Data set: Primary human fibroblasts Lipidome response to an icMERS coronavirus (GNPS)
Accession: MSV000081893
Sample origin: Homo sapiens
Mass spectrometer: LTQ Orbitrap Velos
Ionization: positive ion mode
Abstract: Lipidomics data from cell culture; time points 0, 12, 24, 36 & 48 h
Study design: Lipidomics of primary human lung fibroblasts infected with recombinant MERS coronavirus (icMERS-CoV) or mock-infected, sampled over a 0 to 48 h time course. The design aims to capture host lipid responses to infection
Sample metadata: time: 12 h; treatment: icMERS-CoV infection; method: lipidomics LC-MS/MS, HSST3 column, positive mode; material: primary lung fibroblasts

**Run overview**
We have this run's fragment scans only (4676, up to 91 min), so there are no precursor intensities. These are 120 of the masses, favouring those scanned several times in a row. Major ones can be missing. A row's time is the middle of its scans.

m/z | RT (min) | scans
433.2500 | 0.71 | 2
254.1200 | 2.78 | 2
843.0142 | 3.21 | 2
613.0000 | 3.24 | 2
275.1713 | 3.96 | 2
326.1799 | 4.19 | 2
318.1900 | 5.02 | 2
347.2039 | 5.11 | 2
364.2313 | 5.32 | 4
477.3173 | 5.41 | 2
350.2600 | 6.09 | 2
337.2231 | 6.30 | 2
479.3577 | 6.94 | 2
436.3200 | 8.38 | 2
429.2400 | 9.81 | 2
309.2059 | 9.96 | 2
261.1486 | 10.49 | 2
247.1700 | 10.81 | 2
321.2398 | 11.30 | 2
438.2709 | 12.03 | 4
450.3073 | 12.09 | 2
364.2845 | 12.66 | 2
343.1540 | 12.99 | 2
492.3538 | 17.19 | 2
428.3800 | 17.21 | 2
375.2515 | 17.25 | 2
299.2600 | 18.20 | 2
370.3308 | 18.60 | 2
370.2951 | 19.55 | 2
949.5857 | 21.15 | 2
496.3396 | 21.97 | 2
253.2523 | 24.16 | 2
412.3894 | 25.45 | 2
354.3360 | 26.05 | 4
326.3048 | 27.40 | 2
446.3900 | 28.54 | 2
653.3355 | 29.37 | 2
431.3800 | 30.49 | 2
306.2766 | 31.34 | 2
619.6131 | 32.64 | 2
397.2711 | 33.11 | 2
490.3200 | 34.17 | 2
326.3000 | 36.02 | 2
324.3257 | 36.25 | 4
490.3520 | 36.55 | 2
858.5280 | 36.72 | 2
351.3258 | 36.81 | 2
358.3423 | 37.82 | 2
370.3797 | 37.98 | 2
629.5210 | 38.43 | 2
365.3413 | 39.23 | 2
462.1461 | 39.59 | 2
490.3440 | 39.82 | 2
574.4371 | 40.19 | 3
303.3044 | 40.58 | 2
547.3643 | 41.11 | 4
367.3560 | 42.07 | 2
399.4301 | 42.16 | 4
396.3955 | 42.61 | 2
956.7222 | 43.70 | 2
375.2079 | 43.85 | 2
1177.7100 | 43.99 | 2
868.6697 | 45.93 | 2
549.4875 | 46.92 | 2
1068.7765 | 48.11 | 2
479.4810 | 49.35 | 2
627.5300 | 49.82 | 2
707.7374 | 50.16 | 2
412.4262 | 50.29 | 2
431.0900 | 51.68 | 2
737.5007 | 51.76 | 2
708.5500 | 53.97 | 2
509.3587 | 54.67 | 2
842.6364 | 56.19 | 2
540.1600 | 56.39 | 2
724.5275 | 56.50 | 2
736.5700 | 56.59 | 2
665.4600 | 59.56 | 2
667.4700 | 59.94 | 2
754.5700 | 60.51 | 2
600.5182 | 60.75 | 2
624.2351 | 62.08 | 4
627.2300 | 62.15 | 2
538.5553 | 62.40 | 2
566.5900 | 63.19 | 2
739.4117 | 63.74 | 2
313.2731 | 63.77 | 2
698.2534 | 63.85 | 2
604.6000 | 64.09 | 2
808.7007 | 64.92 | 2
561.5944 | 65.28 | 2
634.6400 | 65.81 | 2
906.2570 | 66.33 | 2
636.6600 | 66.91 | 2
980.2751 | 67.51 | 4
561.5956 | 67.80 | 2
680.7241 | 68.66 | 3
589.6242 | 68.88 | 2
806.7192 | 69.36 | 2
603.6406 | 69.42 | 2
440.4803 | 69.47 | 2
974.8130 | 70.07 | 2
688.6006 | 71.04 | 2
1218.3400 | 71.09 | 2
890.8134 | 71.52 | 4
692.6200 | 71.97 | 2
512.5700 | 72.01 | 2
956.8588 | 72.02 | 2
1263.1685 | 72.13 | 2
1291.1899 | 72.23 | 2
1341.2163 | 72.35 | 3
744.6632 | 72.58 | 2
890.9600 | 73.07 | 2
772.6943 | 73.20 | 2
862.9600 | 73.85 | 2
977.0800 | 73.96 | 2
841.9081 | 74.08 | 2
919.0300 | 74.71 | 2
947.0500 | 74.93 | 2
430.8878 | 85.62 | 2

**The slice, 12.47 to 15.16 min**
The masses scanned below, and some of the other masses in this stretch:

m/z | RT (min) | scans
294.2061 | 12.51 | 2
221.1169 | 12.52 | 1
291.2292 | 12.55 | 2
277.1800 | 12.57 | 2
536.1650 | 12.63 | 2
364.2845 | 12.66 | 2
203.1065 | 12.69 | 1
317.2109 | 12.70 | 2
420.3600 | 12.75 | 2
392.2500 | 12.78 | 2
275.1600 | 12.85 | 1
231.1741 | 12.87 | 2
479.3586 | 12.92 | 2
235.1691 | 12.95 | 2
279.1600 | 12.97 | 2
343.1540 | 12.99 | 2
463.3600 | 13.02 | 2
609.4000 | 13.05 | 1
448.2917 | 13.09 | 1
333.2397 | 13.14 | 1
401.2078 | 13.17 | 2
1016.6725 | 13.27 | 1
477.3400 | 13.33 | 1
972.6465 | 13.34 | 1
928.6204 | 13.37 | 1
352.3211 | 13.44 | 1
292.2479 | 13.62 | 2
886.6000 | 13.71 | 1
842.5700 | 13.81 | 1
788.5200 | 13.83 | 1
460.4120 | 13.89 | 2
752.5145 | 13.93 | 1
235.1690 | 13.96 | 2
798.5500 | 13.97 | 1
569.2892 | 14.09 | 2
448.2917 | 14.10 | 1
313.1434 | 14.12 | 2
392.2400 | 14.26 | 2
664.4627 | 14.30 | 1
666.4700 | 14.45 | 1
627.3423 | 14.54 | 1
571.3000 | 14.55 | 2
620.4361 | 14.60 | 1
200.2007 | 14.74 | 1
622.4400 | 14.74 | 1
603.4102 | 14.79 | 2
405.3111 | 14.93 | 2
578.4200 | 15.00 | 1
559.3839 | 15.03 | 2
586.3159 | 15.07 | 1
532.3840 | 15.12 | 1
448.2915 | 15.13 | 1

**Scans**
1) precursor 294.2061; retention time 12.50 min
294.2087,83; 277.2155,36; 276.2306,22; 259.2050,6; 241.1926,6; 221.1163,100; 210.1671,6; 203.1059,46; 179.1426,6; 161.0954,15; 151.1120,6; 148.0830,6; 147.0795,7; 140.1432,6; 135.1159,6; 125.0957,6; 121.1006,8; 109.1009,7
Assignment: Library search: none. No confident formula. Small ions: 151.1120 C10H15O+, 140.1432 C9H18N+, 121.1006 C9H13+, 109.1009 C8H13+.

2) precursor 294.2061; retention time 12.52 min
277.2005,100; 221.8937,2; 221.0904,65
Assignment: Ion formula C17H28NO3+; adduct and structure open. This scan alone may not settle the call. Much of the strong signal is not assigned to this ion.

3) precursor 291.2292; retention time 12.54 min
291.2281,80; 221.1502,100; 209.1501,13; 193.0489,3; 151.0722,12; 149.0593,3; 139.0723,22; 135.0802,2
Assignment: Ion C17H32NaO2+, likely [M+Na]+ of C17H32O2; structure open. This ion alone may not settle the call. (p = 0.74)

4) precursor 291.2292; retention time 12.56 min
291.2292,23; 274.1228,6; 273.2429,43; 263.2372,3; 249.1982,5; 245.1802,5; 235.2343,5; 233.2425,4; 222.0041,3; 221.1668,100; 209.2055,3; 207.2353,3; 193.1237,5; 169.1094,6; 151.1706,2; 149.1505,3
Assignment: Ion formula C17H32NaO2+; adduct and structure open. This ion alone may not settle the call. Much of the strong signal is not assigned to this ion.

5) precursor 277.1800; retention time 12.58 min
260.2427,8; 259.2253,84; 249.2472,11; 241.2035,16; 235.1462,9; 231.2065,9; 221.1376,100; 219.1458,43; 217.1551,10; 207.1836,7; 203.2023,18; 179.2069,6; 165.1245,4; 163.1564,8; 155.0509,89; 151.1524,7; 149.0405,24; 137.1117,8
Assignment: Ion formula C17H25O3+; adduct and structure open. This scan alone may not settle the call. Much of the strong signal is not assigned to this ion.

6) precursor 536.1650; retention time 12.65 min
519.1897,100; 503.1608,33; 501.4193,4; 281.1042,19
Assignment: Reads as siloxane background ion. This scan alone may not settle the call. (p = 0.93)

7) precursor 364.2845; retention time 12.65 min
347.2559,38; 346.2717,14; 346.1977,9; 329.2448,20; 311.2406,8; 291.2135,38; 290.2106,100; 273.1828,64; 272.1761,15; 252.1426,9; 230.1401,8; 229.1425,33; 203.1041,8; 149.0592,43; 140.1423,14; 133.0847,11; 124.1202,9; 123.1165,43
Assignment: Tentative composition C22H38NO3+. This scan alone may not settle the call. (p = 0.90)

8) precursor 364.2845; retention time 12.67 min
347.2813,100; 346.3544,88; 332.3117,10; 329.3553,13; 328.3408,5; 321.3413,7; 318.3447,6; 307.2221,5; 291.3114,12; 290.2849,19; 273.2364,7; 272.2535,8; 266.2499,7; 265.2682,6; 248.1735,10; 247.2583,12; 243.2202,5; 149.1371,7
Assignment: Ion formula C22H38NO3+; adduct and structure open.

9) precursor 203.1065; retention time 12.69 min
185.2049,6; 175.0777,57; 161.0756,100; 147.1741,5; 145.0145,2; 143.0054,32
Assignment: Ion formula C13H15O2+; adduct and structure open. This scan alone may not settle the call. Much of the strong signal is not assigned to this ion.

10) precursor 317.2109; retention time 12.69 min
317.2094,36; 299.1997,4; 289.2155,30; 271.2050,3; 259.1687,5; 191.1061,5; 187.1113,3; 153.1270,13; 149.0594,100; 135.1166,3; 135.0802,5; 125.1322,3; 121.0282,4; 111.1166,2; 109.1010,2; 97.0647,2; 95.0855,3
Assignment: Ion formula C20H29O3+; adduct and structure open. (p = 0.99)

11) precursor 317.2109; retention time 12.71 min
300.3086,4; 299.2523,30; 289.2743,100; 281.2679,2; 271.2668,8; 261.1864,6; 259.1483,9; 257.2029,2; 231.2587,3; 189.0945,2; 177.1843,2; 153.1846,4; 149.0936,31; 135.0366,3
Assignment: Ion formula C20H29O3+; adduct and structure open. This scan alone may not settle the call. Much of the strong signal is not assigned to this ion.

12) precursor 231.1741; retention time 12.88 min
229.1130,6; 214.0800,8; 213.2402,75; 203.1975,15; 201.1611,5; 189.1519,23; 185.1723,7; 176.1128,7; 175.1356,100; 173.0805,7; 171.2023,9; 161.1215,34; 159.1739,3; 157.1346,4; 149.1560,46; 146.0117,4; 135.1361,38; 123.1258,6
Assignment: Ion formula C16H23O+; adduct and structure open. This scan alone may not settle the call. Much of the strong signal is not assigned to this ion.

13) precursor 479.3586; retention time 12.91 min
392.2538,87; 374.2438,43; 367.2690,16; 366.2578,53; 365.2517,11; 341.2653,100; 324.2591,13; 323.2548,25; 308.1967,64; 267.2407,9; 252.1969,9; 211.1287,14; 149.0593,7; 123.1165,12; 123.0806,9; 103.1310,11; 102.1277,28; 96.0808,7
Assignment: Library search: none. No confident formula. Small ions: 123.1165 C9H15+, 102.1277 C6H16N+, 96.0808 C6H10N+.

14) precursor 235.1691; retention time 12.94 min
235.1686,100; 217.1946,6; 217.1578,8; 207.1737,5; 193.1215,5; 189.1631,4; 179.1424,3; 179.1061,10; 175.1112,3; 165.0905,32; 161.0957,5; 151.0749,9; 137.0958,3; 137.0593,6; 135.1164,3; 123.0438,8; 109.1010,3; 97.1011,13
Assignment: Fragments: 179.1061 C11H15O2+, 165.0905 C10H13O2+, 151.0749 C9H11O2+, 97.1011 C7H13+. Ion C15H23O2+, likely [M+H]+ of C15H22O2; structure open. (p = 0.93)

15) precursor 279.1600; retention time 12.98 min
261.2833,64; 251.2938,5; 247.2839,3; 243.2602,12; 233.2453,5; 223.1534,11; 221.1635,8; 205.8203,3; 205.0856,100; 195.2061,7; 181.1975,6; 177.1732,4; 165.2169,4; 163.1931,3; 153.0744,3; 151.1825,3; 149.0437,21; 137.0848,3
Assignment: Ion formula C16H23O4+; adduct and structure open. This scan alone may not settle the call.

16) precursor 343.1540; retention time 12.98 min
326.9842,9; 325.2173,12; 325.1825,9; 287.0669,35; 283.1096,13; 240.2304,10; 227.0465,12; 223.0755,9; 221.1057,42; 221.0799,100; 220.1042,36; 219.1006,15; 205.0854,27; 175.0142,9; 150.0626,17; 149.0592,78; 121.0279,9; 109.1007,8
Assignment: Reads as calcium adduct ion (CaC14H27N2O5+). (p = 0.51)

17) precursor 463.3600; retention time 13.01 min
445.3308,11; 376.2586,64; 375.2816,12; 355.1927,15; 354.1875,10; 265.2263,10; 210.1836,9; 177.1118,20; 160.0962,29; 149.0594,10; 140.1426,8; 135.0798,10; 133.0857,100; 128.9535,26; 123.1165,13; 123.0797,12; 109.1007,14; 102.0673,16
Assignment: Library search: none. No confident formula. Small ions: 140.1426 C9H18N+, 123.1165 C9H15+, 109.1007 C8H13+.

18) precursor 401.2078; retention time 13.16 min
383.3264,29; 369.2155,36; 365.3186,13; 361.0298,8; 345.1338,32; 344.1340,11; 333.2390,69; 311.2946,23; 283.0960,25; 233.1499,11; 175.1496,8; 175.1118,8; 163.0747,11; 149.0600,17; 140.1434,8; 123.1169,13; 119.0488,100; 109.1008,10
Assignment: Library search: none. No confident formula. Small ions: 140.1434 C9H18N+, 123.1169 C9H15+, 109.1008 C8H13+.

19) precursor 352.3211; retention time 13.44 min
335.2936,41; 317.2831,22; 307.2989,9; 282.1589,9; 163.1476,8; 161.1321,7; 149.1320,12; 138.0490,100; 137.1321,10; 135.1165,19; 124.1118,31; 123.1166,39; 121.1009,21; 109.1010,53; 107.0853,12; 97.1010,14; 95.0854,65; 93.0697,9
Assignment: Peaks explained: 335.2936 C22H39O2+, 109.1010 C8H13+, 95.0854 C7H11+. Ion formula C22H42NO2+; adduct and structure open. (p = 0.99)

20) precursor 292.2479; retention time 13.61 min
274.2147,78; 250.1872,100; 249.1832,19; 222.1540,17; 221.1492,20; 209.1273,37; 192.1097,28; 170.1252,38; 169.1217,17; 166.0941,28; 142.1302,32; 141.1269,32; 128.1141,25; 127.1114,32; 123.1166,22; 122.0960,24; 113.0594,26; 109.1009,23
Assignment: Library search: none. No confident formula.

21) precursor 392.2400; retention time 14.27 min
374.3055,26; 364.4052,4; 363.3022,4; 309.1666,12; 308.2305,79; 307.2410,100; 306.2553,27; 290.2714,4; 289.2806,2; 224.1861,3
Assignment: Tentative composition C22H34NO5+. Much of the strong signal is not assigned to this ion.

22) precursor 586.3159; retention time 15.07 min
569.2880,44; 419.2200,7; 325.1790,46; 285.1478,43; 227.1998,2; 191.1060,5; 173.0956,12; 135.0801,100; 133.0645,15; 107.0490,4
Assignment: Fragments: 569.2880 C36H41O6+, 325.1790 C21H25O3+, 285.1478 C18H21O3+, 135.0801 C9H11O+. Tentatively CC(C)(c1ccc(O)cc1)c1ccc(OCC(O)COc2ccc(C(C)(C)c3ccc(OCC4CO4)cc3)cc2)cc1 or a related isomer (C36H40O6, [M+NH4]+). (p = 0.50). Class: Benzene and substituted derivatives.
Structure candidates for C36H40O6 [M+NH4]+, most likely first:
  CC(C)(c1ccc(O)cc1)c1ccc(OCC(O)COc2ccc(C(C)(C)c3ccc(OCC4CO4)cc3)cc2)cc1 22%
  CC1(C)c2ccc(cc2)OCC(O)COc2ccc(cc2)C(C)(C)c2ccc(cc2)OCC(O)COc2ccc1cc2 22%
  other 56%

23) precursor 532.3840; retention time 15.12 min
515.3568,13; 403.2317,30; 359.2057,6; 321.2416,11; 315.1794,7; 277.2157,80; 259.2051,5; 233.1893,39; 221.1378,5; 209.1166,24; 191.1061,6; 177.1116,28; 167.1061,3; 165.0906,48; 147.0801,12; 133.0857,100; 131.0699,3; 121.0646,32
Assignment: Tentatively CC(C)(C)CC(C)(C)c1ccc(OCCOCCOCCOCCOCCOCCOCCO)cc1 or a related isomer (C28H50O8, [M+NH4]+). (p = 0.52). Class: Benzene and substituted derivatives.
Structure candidates for C28H50O8 [M+NH4]+, most likely first:
  CC(C)(C)CC(C)(C)c1ccc(OCCOCCOCCOCCOCCOCCOCCO)cc1 43%
  other 57%

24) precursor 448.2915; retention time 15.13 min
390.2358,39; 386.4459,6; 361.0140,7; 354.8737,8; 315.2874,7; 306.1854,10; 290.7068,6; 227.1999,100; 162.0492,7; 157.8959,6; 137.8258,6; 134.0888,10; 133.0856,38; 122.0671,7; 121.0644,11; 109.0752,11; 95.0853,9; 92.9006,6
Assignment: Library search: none. No confident formula. Small ions: 109.0752 C6H9N2+, 95.0853 C7H11+.

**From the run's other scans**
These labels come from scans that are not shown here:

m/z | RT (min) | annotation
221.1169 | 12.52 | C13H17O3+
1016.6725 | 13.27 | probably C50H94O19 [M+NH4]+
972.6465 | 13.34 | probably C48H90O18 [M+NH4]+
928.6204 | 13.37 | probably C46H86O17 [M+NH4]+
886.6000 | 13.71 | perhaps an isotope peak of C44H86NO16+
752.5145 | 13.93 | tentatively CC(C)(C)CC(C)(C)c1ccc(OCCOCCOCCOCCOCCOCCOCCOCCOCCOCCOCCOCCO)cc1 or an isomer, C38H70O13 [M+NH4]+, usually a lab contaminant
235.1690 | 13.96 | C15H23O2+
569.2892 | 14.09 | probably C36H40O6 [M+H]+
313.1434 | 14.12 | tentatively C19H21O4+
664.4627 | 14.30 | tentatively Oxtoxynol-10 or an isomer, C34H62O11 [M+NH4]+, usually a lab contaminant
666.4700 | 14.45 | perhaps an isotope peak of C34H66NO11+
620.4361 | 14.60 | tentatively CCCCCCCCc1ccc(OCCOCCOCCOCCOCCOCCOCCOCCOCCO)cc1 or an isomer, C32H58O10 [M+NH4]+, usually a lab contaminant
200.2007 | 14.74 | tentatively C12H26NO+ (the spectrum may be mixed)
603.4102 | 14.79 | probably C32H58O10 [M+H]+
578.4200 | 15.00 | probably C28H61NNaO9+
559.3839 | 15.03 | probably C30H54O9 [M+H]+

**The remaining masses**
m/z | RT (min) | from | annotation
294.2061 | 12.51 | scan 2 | probably C17H28NO3+ (the spectrum may be mixed)
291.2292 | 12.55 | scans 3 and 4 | probably C17H32O2 [M+Na]+
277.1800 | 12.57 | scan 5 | probably C17H25O3+ (the spectrum may be mixed)
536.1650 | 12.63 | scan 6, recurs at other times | probably a siloxane background ion (perhaps background, or a peak's tail)
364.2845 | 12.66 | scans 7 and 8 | tentatively C22H38NO3+
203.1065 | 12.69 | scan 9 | probably C13H15O2+ (the spectrum may be mixed)
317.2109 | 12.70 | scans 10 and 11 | C20H29O3+
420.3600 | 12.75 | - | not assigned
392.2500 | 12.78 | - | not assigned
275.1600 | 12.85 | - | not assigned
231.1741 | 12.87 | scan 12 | probably C16H23O+ (the spectrum may be mixed)
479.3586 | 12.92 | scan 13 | not assigned
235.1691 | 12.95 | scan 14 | probably C15H22O2 [M+H]+
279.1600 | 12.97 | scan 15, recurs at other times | probably C16H23O4+ (perhaps background, or a peak's tail)
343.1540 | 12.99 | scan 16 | probably a calcium adduct ion
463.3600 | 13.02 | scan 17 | not assigned
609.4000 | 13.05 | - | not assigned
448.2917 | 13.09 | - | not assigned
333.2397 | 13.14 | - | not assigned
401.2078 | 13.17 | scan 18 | not assigned
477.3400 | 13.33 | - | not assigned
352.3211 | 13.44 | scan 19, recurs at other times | C22H42NO2+ (perhaps background, or a peak's tail)
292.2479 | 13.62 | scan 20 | not assigned
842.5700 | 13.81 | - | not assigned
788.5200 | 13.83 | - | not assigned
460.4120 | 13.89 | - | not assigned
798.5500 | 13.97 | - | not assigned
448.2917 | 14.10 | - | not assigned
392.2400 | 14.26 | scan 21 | tentatively C22H34NO5+ (the spectrum may be mixed)
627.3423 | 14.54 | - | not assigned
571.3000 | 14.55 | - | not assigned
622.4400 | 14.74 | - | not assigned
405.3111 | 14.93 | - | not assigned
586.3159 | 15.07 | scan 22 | tentatively CC(C)(c1ccc(O)cc1)c1ccc(OCC(O)COc2ccc(C(C)(C)c3ccc(OCC4CO4)cc3)cc2)cc1 or an isomer, C36H40O6 [M+NH4]+, usually a lab contaminant
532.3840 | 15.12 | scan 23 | tentatively CC(C)(C)CC(C)(C)c1ccc(OCCOCCOCCOCCOCCOCCOCCO)cc1 or an isomer, C28H50O8 [M+NH4]+, usually a lab contaminant
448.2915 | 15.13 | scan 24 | not assigned